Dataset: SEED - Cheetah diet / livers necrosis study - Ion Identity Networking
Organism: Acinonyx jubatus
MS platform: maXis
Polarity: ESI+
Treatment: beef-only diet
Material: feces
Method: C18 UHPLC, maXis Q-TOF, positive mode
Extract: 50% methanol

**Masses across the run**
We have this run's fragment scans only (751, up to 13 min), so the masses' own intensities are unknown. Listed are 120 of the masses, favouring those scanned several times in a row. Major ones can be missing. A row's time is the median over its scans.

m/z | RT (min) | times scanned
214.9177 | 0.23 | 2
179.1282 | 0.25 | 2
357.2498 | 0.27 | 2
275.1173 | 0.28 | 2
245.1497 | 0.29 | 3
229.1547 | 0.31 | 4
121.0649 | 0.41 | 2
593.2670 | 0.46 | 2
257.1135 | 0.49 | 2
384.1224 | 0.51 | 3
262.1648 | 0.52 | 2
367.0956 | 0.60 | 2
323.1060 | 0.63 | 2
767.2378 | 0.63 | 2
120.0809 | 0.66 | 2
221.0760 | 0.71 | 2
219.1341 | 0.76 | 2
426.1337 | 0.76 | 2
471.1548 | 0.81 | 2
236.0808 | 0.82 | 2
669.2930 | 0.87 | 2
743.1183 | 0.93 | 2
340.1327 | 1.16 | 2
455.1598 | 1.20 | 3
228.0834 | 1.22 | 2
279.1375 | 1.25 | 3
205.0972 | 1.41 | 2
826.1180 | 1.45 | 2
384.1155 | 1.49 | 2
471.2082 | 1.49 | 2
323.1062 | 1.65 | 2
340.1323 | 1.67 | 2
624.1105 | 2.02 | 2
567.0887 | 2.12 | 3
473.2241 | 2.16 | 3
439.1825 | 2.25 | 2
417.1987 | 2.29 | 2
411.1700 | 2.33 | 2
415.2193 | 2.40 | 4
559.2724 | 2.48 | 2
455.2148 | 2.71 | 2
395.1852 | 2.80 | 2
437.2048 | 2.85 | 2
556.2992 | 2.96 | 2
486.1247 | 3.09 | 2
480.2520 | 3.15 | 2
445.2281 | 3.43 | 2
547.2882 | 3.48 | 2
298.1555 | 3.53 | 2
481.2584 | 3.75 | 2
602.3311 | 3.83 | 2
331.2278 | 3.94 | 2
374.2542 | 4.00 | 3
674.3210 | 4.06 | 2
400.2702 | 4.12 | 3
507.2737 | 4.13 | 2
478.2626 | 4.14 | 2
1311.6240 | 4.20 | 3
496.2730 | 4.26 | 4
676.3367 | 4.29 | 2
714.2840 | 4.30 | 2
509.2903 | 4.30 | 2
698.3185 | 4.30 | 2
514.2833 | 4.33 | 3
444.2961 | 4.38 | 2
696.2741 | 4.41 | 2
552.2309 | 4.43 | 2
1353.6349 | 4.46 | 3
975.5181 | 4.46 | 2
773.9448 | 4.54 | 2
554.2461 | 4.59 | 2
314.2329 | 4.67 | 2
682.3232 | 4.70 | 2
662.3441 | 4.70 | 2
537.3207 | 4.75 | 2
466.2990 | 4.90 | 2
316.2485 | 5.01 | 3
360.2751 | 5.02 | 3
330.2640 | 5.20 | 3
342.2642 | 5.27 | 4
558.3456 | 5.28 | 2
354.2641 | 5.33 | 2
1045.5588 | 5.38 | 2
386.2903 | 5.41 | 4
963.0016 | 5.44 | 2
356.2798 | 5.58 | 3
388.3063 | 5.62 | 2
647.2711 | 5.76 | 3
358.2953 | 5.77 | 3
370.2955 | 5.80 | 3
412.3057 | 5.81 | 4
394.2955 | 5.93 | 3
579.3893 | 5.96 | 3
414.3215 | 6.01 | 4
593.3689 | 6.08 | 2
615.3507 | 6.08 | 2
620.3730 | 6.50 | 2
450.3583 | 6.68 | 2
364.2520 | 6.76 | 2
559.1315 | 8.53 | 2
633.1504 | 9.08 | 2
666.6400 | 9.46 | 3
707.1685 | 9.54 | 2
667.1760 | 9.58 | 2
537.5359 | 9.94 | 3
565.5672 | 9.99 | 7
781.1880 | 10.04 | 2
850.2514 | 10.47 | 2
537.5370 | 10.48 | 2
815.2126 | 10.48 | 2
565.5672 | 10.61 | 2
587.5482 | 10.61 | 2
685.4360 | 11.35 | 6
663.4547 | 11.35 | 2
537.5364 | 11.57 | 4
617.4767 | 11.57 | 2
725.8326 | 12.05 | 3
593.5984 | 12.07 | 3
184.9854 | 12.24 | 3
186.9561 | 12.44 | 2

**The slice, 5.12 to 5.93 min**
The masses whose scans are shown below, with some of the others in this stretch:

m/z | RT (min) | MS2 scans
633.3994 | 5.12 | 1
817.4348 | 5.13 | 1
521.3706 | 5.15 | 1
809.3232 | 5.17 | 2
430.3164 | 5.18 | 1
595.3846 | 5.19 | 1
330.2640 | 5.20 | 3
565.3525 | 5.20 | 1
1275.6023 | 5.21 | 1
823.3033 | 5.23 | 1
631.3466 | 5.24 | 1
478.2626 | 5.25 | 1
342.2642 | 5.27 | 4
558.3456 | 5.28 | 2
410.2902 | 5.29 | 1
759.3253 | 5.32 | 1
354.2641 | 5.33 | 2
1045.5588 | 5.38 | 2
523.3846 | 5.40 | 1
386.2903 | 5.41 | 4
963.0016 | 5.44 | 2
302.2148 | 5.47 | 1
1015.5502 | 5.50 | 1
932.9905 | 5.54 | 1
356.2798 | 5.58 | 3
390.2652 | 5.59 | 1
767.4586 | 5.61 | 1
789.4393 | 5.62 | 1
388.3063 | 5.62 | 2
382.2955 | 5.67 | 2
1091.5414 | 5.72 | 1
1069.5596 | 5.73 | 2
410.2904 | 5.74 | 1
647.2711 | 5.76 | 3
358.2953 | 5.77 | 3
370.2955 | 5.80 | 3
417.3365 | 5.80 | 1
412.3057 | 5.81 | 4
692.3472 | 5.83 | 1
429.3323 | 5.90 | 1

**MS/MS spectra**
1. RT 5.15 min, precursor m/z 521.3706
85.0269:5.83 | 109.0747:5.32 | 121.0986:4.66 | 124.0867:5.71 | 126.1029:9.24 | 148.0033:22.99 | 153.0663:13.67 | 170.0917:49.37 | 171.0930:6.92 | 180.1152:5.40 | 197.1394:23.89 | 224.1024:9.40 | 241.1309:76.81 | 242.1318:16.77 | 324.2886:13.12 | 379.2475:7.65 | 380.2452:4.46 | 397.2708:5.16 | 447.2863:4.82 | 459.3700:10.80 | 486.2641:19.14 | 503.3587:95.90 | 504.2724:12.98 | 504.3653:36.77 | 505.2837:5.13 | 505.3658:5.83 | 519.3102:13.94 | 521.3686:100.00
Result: Likely formula C28H48N4O5 ([M+H]+, ion C28H49N4O5+). Estimated probability 0.91.
Chance of each structure for C28H48N4O5 [M+H]+: 0.16 CCCCCCC(O)CC=CCCCCCCCC(=O)NCCC(=O)NC(Cc1cncn1C)C(=O)O (in silico); 0.84 other
Annotated peaks: 124.0867: C6H10N3+; 126.1029: C6H12N3+; 153.0663: C7H9N2O2+; 170.0917: C7H12N3O2+; 197.1394: C9H17N4O+; 224.1024: C10H14N3O3+; 380.2452: C21H34NO5+; 397.2708: C21H37N2O5+; 447.2863: C25H39N2O5+; 459.3700: C27H47N4O2+; 503.3587: C28H47N4O4+; 521.3686: precursor

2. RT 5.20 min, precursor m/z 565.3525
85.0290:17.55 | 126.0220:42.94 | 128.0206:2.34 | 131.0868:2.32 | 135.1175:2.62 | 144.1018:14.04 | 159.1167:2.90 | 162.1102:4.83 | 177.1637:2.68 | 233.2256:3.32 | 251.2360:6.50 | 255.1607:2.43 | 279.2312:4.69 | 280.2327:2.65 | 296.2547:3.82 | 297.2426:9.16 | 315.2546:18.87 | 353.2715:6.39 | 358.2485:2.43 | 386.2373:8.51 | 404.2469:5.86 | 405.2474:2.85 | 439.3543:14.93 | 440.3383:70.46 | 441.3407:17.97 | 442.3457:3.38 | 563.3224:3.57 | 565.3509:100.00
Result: Likely formula C27H52N2O8S ([M+H]+, ion C27H53N2O8S+). Estimated probability 0.96. Likely class: Fatty Acyls.
Chance of each structure for C27H52N2O8S [M+H]+: 0.22 C[N+](C)(C)CC(CC(=O)[O-])OC(=O)CCCCCCCCCCCCCCCCC(=O)NCCS(=O)(=O)O (in silico); 0.78 other
Annotated peaks: 85.0290: C4H5O2+; 126.0220: C2H8NO3S+; 144.1018: C7H14NO2+; 159.1167: C12H15+; 297.2426: C18H33O3+; 315.2546: C18H35O4+; 386.2373: C20H36NO4S+; 404.2469: C20H38NO5S+; 439.3543: C25H47N2O4+; 440.3383: C25H46NO5+; 565.3509: precursor

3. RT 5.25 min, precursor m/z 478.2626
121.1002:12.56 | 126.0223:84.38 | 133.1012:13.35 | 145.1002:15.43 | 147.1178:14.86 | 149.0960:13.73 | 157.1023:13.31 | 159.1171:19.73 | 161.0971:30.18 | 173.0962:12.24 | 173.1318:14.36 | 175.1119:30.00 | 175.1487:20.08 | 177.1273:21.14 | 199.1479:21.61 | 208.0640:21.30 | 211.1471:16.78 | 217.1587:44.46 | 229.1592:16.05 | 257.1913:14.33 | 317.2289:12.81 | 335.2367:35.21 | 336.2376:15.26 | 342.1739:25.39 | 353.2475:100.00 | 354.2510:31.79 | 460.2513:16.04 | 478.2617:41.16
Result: Likely formula C26H39NO5S ([M+H]+, ion C26H40NO5S+). Estimated probability 0.92. Likely class: Steroids and steroid derivatives.
Chance of each structure: 0.17 CC(CCC(=O)NCCS(=O)(=O)O)C1CCC2C3C=CC4=CC(=O)CCC4(C)C3CCC12C as [M+H]+ (in silico); 0.06 CC(CCC(=O)NCCS(=O)(=O)O)C1CCC2C3C(O)CC4=CC(=O)CCC4(C)C3CCC12C as [M+H-H2O]+; 0.77 other
Annotated peaks: 126.0223: C2H8NO3S+; 133.1012: C10H13+; 147.1178: C11H15+; 149.0960: C10H13O+; 157.1023: C12H13+; 159.1171: C12H15+; 161.0971: C11H13O+; 173.0962: C12H13O+; 173.1318: C13H17+; 175.1119: C12H15O+; 175.1487: C13H19+; 177.1273: C12H17O+; 199.1479: C15H19+; 208.0640: C7H14NO4S+; 217.1587: C15H21O+; 229.1592: C16H21O+; 257.1913: C18H25O+; 335.2367: C24H31O+; 342.1739: C17H28NO4S+; 353.2475: C24H33O2+; 460.2513: C26H38NO4S+; 478.2617: precursor

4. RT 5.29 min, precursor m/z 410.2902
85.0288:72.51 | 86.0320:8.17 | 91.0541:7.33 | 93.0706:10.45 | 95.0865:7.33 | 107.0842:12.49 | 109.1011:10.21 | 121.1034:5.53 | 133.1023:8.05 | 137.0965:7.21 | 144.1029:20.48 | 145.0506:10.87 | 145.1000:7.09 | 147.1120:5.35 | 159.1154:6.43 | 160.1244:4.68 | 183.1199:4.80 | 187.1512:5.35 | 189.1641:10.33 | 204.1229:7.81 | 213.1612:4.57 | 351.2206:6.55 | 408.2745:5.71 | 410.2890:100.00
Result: [M+H]+ of CAR 16:3;O, C23H39NO5 (rule-based lipid annotation).
Annotated peaks: 85.0288: C4H5O2+; 91.0541: C7H7+; 93.0706: C7H9+; 95.0865: C7H11+; 109.1011: C8H13+; 133.1023: C10H13+; 137.0965: C9H13O+; 144.1029: C7H14NO2+; 145.0506: C6H9O4+; 189.1641: C14H21+; 204.1229: C9H18NO4+; 410.2890: precursor

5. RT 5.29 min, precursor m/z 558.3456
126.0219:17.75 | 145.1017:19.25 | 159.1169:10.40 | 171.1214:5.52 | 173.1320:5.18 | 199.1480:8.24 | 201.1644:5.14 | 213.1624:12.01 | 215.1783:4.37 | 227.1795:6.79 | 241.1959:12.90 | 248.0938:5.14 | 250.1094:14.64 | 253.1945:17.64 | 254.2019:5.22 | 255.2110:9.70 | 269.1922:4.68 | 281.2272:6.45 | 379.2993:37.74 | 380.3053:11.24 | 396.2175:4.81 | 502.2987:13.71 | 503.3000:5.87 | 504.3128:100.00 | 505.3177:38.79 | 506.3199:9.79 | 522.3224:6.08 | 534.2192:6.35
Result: [M+H]+ of C29H51NO7S; a weak lead is CC(CCCC(C)C1CCC2C3C(O)CC4CC(O)CCC4(C)C3CC(O)C12C)C(=O)NCCS(=O)(=O)O or something close to it. Estimated probability 0.51. Likely class: Steroids and steroid derivatives.
Chance of each structure for C29H51NO7S [M+H]+: 0.27 CC(CCCC(C)C1CCC2C3C(O)CC4CC(O)CCC4(C)C3CC(O)C12C)C(=O)NCCS(=O)(=O)O; 0.06 CC(CCCC(C)C1C(O)CC2C3C(O)CC4CC(O)CCC4(C)C3CCC21C)C(=O)NCCS(=O)(=O)O (in silico); 0.05 CC(CCCC(C)C1CCC2C3C(O)CC4CC(O)CC(O)C4(C)C3CCC12C)C(=O)NCCS(=O)(=O)O; 0.62 other
Annotated peaks: 126.0219: C2H8NO3S+; 145.1017: C11H13+; 159.1169: C12H15+; 171.1214: C10H19S+; 173.1320: C13H17+; 199.1480: C15H19+; 201.1644: C15H21+; 227.1795: C17H23+; 241.1959: C18H25+; 255.2110: C19H27+; 281.2272: C21H29+; 379.2993: C27H39O+

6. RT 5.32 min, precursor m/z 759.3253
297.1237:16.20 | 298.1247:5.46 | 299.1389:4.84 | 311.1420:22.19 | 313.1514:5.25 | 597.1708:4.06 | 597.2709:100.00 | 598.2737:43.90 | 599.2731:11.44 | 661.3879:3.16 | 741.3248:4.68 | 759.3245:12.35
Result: Likely formula C40H46N4O11 ([M+H]+, ion C40H47N4O11+). Estimated probability 0.86. Likely class: Tetrapyrroles and derivatives.
Annotated peaks: 297.1237: C17H17N2O3+; 299.1389: C17H19N2O3+; 311.1420: C21H17N3+•; 313.1514: C13H21N4O5+; 759.3245: precursor

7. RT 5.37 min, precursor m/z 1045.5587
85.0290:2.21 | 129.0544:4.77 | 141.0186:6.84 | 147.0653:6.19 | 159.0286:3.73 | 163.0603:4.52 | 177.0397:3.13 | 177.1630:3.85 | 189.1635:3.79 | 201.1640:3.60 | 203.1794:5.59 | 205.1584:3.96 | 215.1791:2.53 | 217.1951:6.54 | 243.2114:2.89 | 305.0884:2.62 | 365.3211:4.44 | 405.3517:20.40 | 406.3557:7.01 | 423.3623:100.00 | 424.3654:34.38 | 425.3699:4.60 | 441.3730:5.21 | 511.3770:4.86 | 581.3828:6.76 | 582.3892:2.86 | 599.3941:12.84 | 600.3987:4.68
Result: Likely formula C52H84O21 ([M+H]+, ion C52H85O21+). Estimated probability 0.95.
Chance of each structure for C52H84O21 [M+H]+: 0.18 CC1OC(OC2C(OC3C(OC4CCC5(C)C(CCC6(C)C5CC=C5C7CC(C)(C)CC(OC8OCC(O)C(O)C8O)C7(C)CCC56C)C4(C)CO)OC(C(=O)O)C(O)C3O)OCC(O)C2O)C(O)C(O)C1O; 0.82 other
Annotated peaks: 129.0544: C6H9O3+; 141.0186: C6H5O4+; 147.0653: C6H11O4+; 163.0603: C6H11O5+; 203.1794: C15H23+; 217.1951: C16H25+; 365.3211: C27H41+; 405.3517: C30H45+; 423.3623: C30H47O+; 441.3730: C30H49O2+; 581.3828: C36H53O6+; 599.3941: C36H55O7+

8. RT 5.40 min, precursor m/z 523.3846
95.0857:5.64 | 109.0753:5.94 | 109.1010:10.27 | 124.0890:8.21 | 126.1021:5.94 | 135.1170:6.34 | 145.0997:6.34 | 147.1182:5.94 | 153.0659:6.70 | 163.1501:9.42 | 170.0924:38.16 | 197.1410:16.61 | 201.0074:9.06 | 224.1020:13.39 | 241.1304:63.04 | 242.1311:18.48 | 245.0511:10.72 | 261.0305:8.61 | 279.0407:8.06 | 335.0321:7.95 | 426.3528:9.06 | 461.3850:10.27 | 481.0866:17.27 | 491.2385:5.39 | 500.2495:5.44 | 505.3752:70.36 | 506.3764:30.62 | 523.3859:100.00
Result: Likely formula C28H50N4O5 ([M+H]+, ion C28H51N4O5+). This scan alone may not settle the call. Estimated probability 0.73.
Chance of each structure for C28H50N4O5 [M+H]+: 0.16 CCCCCCC(O)CCCCCCCCCCC(=O)NCCC(=O)NC(Cc1cncn1C)C(=O)O (in silico); 0.84 other
Annotated peaks: 95.0857: C7H11+; 109.0753: C6H9N2+; 109.1010: C8H13+; 126.1021: C6H12N3+; 135.1170: C10H15+; 153.0659: C7H9N2O2+; 170.0924: C7H12N3O2+; 241.1304: C10H17N4O3+; 461.3850: C27H49N4O2+; 505.3752: C28H49N4O4+; 523.3859: precursor

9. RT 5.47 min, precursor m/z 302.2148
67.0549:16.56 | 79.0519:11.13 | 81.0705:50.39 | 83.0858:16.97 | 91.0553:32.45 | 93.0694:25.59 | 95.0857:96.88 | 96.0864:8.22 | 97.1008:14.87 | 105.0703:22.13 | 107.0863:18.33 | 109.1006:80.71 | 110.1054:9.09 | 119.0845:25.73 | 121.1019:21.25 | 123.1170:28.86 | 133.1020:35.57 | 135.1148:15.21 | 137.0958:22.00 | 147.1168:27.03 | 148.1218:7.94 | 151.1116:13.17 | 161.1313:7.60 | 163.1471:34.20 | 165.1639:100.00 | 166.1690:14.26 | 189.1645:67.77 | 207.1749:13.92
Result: Tentative composition C16H32NO2S+. This scan alone may not settle the call. Estimated probability 0.79.
Annotated peaks: 67.0549: C5H7+; 81.0705: C6H9+; 83.0858: C6H11+; 91.0553: C7H7+; 93.0694: C7H9+; 95.0857: C7H11+; 97.1008: C7H13+; 105.0703: C8H9+; 107.0863: C8H11+; 109.1006: C8H13+; 121.1019: C9H13+; 123.1170: C9H15+; 133.1020: C10H13+; 137.0958: C9H13O+; 147.1168: C11H15+; 151.1116: C10H15O+; 165.1639: C12H21+; 189.1645: C14H21+; 207.1749: C14H23O+

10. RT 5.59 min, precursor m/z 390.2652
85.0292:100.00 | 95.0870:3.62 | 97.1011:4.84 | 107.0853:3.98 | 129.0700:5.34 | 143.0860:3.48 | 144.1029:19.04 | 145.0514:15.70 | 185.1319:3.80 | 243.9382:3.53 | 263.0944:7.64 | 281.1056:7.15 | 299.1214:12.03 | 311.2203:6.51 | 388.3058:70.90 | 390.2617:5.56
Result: By mass alone: 145.0514 C7H5N4+, 129.0700 C10H9+.

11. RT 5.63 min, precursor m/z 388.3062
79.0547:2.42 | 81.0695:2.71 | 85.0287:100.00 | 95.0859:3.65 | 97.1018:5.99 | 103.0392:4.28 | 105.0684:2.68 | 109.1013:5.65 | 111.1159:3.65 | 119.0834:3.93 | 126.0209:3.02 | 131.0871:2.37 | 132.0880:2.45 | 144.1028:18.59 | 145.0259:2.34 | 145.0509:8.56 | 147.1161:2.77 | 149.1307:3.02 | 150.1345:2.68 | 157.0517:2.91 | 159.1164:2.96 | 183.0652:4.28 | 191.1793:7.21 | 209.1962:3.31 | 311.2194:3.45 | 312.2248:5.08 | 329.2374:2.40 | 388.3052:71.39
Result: Lipid: CAR 14:0;O (C21H41NO5, [M+H]+).
Annotated peaks: 85.0287: C4H5O2+; 97.1018: C7H13+; 103.0392: C4H7O3+; 109.1013: C8H13+; 144.1028: C7H14NO2+; 183.0652: C9H11O4+; 191.1793: C14H23+; 388.3052: precursor

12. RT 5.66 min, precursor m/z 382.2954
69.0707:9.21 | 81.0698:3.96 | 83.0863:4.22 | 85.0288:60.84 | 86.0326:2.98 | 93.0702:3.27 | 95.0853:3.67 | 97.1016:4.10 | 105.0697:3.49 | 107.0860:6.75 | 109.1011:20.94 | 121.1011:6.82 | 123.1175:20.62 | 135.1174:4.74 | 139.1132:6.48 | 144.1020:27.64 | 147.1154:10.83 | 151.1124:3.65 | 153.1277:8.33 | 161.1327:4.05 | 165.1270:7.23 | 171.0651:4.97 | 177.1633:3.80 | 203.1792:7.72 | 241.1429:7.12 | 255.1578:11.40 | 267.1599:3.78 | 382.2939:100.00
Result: Fragments are those of a acylcarnitine. Mass fits CAR 15:2, C22H39NO4, as [M+H]+.
Annotated peaks: 69.0707: C5H9+; 81.0698: C6H9+; 83.0863: C6H11+; 85.0288: C4H5O2+; 93.0702: C7H9+; 95.0853: C7H11+; 97.1016: C7H13+; 105.0697: C8H9+; 107.0860: C8H11+; 109.1011: C8H13+; 121.1011: C9H13+; 123.1175: C9H15+; 135.1174: C10H15+; 144.1020: C7H14NO2+; 151.1124: C10H15O+; 153.1277: C10H17O+; 161.1327: C12H17+; 165.1270: C11H17O+; 171.0651: C8H11O4+; 177.1633: C13H21+; 203.1792: C15H23+; 241.1429: C13H21O4+; 267.1599: C15H23O4+; 382.2939: precursor

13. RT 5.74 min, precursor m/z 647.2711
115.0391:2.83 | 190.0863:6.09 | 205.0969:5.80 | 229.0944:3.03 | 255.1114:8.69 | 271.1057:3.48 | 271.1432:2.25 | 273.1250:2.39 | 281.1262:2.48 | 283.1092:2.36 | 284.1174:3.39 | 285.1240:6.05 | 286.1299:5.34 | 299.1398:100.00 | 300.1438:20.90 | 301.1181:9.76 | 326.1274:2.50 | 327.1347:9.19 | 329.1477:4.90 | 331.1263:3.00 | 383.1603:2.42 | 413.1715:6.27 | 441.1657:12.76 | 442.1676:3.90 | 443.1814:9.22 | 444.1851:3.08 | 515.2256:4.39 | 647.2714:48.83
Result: No confident match or formula.

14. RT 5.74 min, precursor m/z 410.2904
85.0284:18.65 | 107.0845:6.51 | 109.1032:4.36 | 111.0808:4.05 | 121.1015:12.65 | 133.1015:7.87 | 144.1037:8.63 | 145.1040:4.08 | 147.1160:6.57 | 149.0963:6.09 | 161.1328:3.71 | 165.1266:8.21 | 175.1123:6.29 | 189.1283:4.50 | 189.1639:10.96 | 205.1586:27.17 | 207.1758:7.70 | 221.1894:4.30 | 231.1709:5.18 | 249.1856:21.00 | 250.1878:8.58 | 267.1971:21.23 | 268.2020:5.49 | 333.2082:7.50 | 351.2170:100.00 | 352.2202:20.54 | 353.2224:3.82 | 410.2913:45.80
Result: Ion formula C23H40NO5+; adduct and structure open. Estimated probability 0.96. Likely class: Fatty Acyls.
Annotated peaks: 85.0284: C4H5O2+; 111.0808: C7H11O+; 121.1015: C9H13+; 133.1015: C10H13+; 149.0963: C10H13O+; 175.1123: C12H15O+; 189.1283: C13H17O+; 189.1639: C14H21+; 205.1586: C14H21O+; 249.1856: C16H25O2+; 351.2170: C20H31O5+; 410.2913: precursor

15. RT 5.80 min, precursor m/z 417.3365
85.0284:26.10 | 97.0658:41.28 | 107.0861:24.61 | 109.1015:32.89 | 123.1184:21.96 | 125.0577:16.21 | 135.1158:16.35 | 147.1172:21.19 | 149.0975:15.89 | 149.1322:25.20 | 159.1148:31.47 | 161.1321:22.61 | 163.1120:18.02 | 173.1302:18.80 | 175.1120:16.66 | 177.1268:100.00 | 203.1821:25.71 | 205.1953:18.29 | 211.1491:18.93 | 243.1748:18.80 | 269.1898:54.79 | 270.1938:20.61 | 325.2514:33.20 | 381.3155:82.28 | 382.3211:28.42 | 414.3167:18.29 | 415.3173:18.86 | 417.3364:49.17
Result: Ion formula C27H45O3+; adduct and structure open. Estimated probability 0.97. Likely class: Steroids and steroid derivatives. This scan alone may not settle the call.
Chance of each structure for C27H44O3 [M+H]+: 0.09 7alpha,26-dihydroxycholest-4-en-3-one, CC(CO)CCCC(C)C1CCC2C3C(O)CC4=CC(=O)CCC4(C)C3CCC12C; 0.05 Calcitriol, C=C1C(=CC=C2CCCC3(C)C2CCC3C(C)CCCC(C)(C)O)CC(O)CC1O; 0.05 Secalciferol, C=C1CCC(O)CC1=CC=C1CCCC2(C)C1CCC2C(C)CCC(O)C(C)(C)O; 0.04 C=C1CCC(O)CC1=CC=C1CCCC2(C)C1CCC2C(C)CCCC(C)(O)CO; 0.03 C=C1CCC(O)(O)CC1=CC=C1CCCC2(C)C1CCC2C(C)CCCC(C)CO; 0.74 other
Annotated peaks: 85.0284: C4H5O2+; 97.0658: C6H9O+; 107.0861: C8H11+; 109.1015: C8H13+; 147.1172: C11H15+; 149.1322: C11H17+; 161.1321: C12H17+; 163.1120: C11H15O+; 175.1120: C12H15O+; 177.1268: C12H17O+; 205.1953: C15H25+; 211.1491: C16H19+; 243.1748: C17H23O+; 381.3155: C27H41O+; 417.3364: precursor

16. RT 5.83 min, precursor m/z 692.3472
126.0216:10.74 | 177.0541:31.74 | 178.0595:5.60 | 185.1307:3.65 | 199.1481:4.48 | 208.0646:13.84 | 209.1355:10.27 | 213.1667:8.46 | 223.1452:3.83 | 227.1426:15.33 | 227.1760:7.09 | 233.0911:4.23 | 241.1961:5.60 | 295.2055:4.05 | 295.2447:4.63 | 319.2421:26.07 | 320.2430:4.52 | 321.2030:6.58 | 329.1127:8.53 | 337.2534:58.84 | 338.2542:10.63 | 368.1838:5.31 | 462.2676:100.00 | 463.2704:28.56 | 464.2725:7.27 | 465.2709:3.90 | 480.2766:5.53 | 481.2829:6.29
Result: Likely formula C36H53NO10S ([M+H]+, ion C36H54NO10S+). Estimated probability 0.90. Likely class: Steroids and steroid derivatives.
Chance of each structure for C36H53NO10S [M+H]+: 0.17 COc1cc(C=CC(=O)OC2CCC3(C)C(C2)CC(O)C2C3CC(O)C3(C)C(C(C)CCC(=O)NCCS(=O)(=O)O)CCC23)ccc1O (in silico); 0.83 other
Annotated peaks: 126.0216: C2H8NO3S+; 177.0541: C10H9O3+; 199.1481: C15H19+; 208.0646: C7H14NO4S+; 209.1355: C13H21S+; 213.1667: C13H25S+; 227.1426: C16H19O+; 241.1961: C18H25+; 295.2055: C21H27O+; 319.2421: C24H31+; 337.2534: C24H33O+; 462.2676: C26H40NO4S+; 480.2766: C29H38NO5+; 481.2829: C23H45O8S+

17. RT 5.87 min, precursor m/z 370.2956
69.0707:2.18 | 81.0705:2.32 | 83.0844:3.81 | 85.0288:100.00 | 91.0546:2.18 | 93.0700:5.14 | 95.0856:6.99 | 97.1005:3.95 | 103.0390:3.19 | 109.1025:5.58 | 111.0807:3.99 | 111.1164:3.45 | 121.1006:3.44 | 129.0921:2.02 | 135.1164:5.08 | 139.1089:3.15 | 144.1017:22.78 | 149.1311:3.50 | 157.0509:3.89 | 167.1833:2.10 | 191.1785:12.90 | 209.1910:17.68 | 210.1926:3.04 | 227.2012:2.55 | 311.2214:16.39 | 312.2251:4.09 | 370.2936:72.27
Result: acylcarnitine; CAR 14:1; C21H39NO4; [M+H]+. The chain is known only by its carbons and double bonds.
Annotated peaks: 85.0288: C4H5O2+; 93.0700: C7H9+; 95.0856: C7H11+; 135.1164: C10H15+; 144.1017: C7H14NO2+; 209.1910: C14H25O+; 311.2214: C18H31O4+; 370.2936: precursor

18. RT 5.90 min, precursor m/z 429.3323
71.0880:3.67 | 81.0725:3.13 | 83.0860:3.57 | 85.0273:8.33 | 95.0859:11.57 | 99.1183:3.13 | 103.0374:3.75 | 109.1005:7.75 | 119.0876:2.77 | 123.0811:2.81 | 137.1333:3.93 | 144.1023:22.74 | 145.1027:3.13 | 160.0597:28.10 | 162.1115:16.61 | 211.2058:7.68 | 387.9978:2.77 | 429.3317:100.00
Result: By mass alone: 144.1023 C7H14NO2+, 137.1333 C10H17+, 123.0811 C8H11O+, 95.0859 C7H11+, 83.0860 C6H11+.

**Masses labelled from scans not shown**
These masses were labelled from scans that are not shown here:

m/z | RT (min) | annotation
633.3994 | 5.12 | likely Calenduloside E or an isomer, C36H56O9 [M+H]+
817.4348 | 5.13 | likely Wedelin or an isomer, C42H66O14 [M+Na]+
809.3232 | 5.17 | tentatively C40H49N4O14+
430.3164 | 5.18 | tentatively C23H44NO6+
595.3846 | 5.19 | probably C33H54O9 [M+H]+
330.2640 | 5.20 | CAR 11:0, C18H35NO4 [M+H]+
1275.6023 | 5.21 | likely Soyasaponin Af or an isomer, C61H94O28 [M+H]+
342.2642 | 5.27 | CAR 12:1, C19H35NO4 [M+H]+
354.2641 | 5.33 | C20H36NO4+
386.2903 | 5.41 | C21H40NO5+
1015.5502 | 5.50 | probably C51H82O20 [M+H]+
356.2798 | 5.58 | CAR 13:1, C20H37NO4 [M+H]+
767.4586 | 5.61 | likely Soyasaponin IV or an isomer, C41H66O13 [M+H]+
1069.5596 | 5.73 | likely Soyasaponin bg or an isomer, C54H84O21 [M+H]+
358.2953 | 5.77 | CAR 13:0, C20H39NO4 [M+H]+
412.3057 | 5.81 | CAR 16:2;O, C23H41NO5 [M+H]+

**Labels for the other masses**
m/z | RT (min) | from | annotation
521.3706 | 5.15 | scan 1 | probably C28H48N4O5 [M+H]+
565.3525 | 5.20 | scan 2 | probably C27H52N2O8S [M+H]+
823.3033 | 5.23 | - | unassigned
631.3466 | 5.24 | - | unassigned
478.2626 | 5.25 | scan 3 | probably C26H39NO5S [M+H]+
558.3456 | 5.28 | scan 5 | tentatively CC(CCCC(C)C1CCC2C3C(O)CC4CC(O)CCC4(C)C3CC(O)C12C)C(=O)NCCS(=O)(=O)O or an isomer, C29H51NO7S [M+H]+
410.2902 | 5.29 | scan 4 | CAR 16:3;O, C23H39NO5 [M+H]+
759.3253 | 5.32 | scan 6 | probably C40H46N4O11 [M+H]+
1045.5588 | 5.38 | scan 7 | probably C52H84O21 [M+H]+
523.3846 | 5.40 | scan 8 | probably C28H50N4O5 [M+H]+
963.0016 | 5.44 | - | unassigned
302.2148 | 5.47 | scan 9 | tentatively C16H32NO2S+
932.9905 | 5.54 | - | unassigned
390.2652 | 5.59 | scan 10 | unassigned
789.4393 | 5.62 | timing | probably [M+Na]+ of the molecule that gives 767.4586 (likely Soyasaponin IV or an isomer)
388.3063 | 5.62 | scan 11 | CAR 14:0;O, C21H41NO5 [M+H]+
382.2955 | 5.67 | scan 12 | CAR 15:2, C22H39NO4 [M+H]+
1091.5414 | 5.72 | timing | probably [M+Na]+ of the molecule that gives 1069.5596 (likely Soyasaponin bg or an isomer)
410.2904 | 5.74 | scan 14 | C23H40NO5+
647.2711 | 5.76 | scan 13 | unassigned
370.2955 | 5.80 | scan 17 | CAR 14:1, C21H39NO4 [M+H]+
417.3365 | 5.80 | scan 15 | probably C27H45O3+
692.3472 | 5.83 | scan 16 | probably C36H53NO10S [M+H]+
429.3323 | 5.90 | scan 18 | unassigned

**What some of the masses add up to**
- At 5.61 min, 2 masses probably come from one molecule, likely Soyasaponin IV or an isomer (C41H66O13): 767.4586 [M+H]+ and 789.4393 [M+Na]+.
- At 5.73 min, 2 masses probably come from one molecule, likely Soyasaponin bg or an isomer (C54H84O21): 1069.5596 [M+H]+ and 1091.5414 [M+Na]+.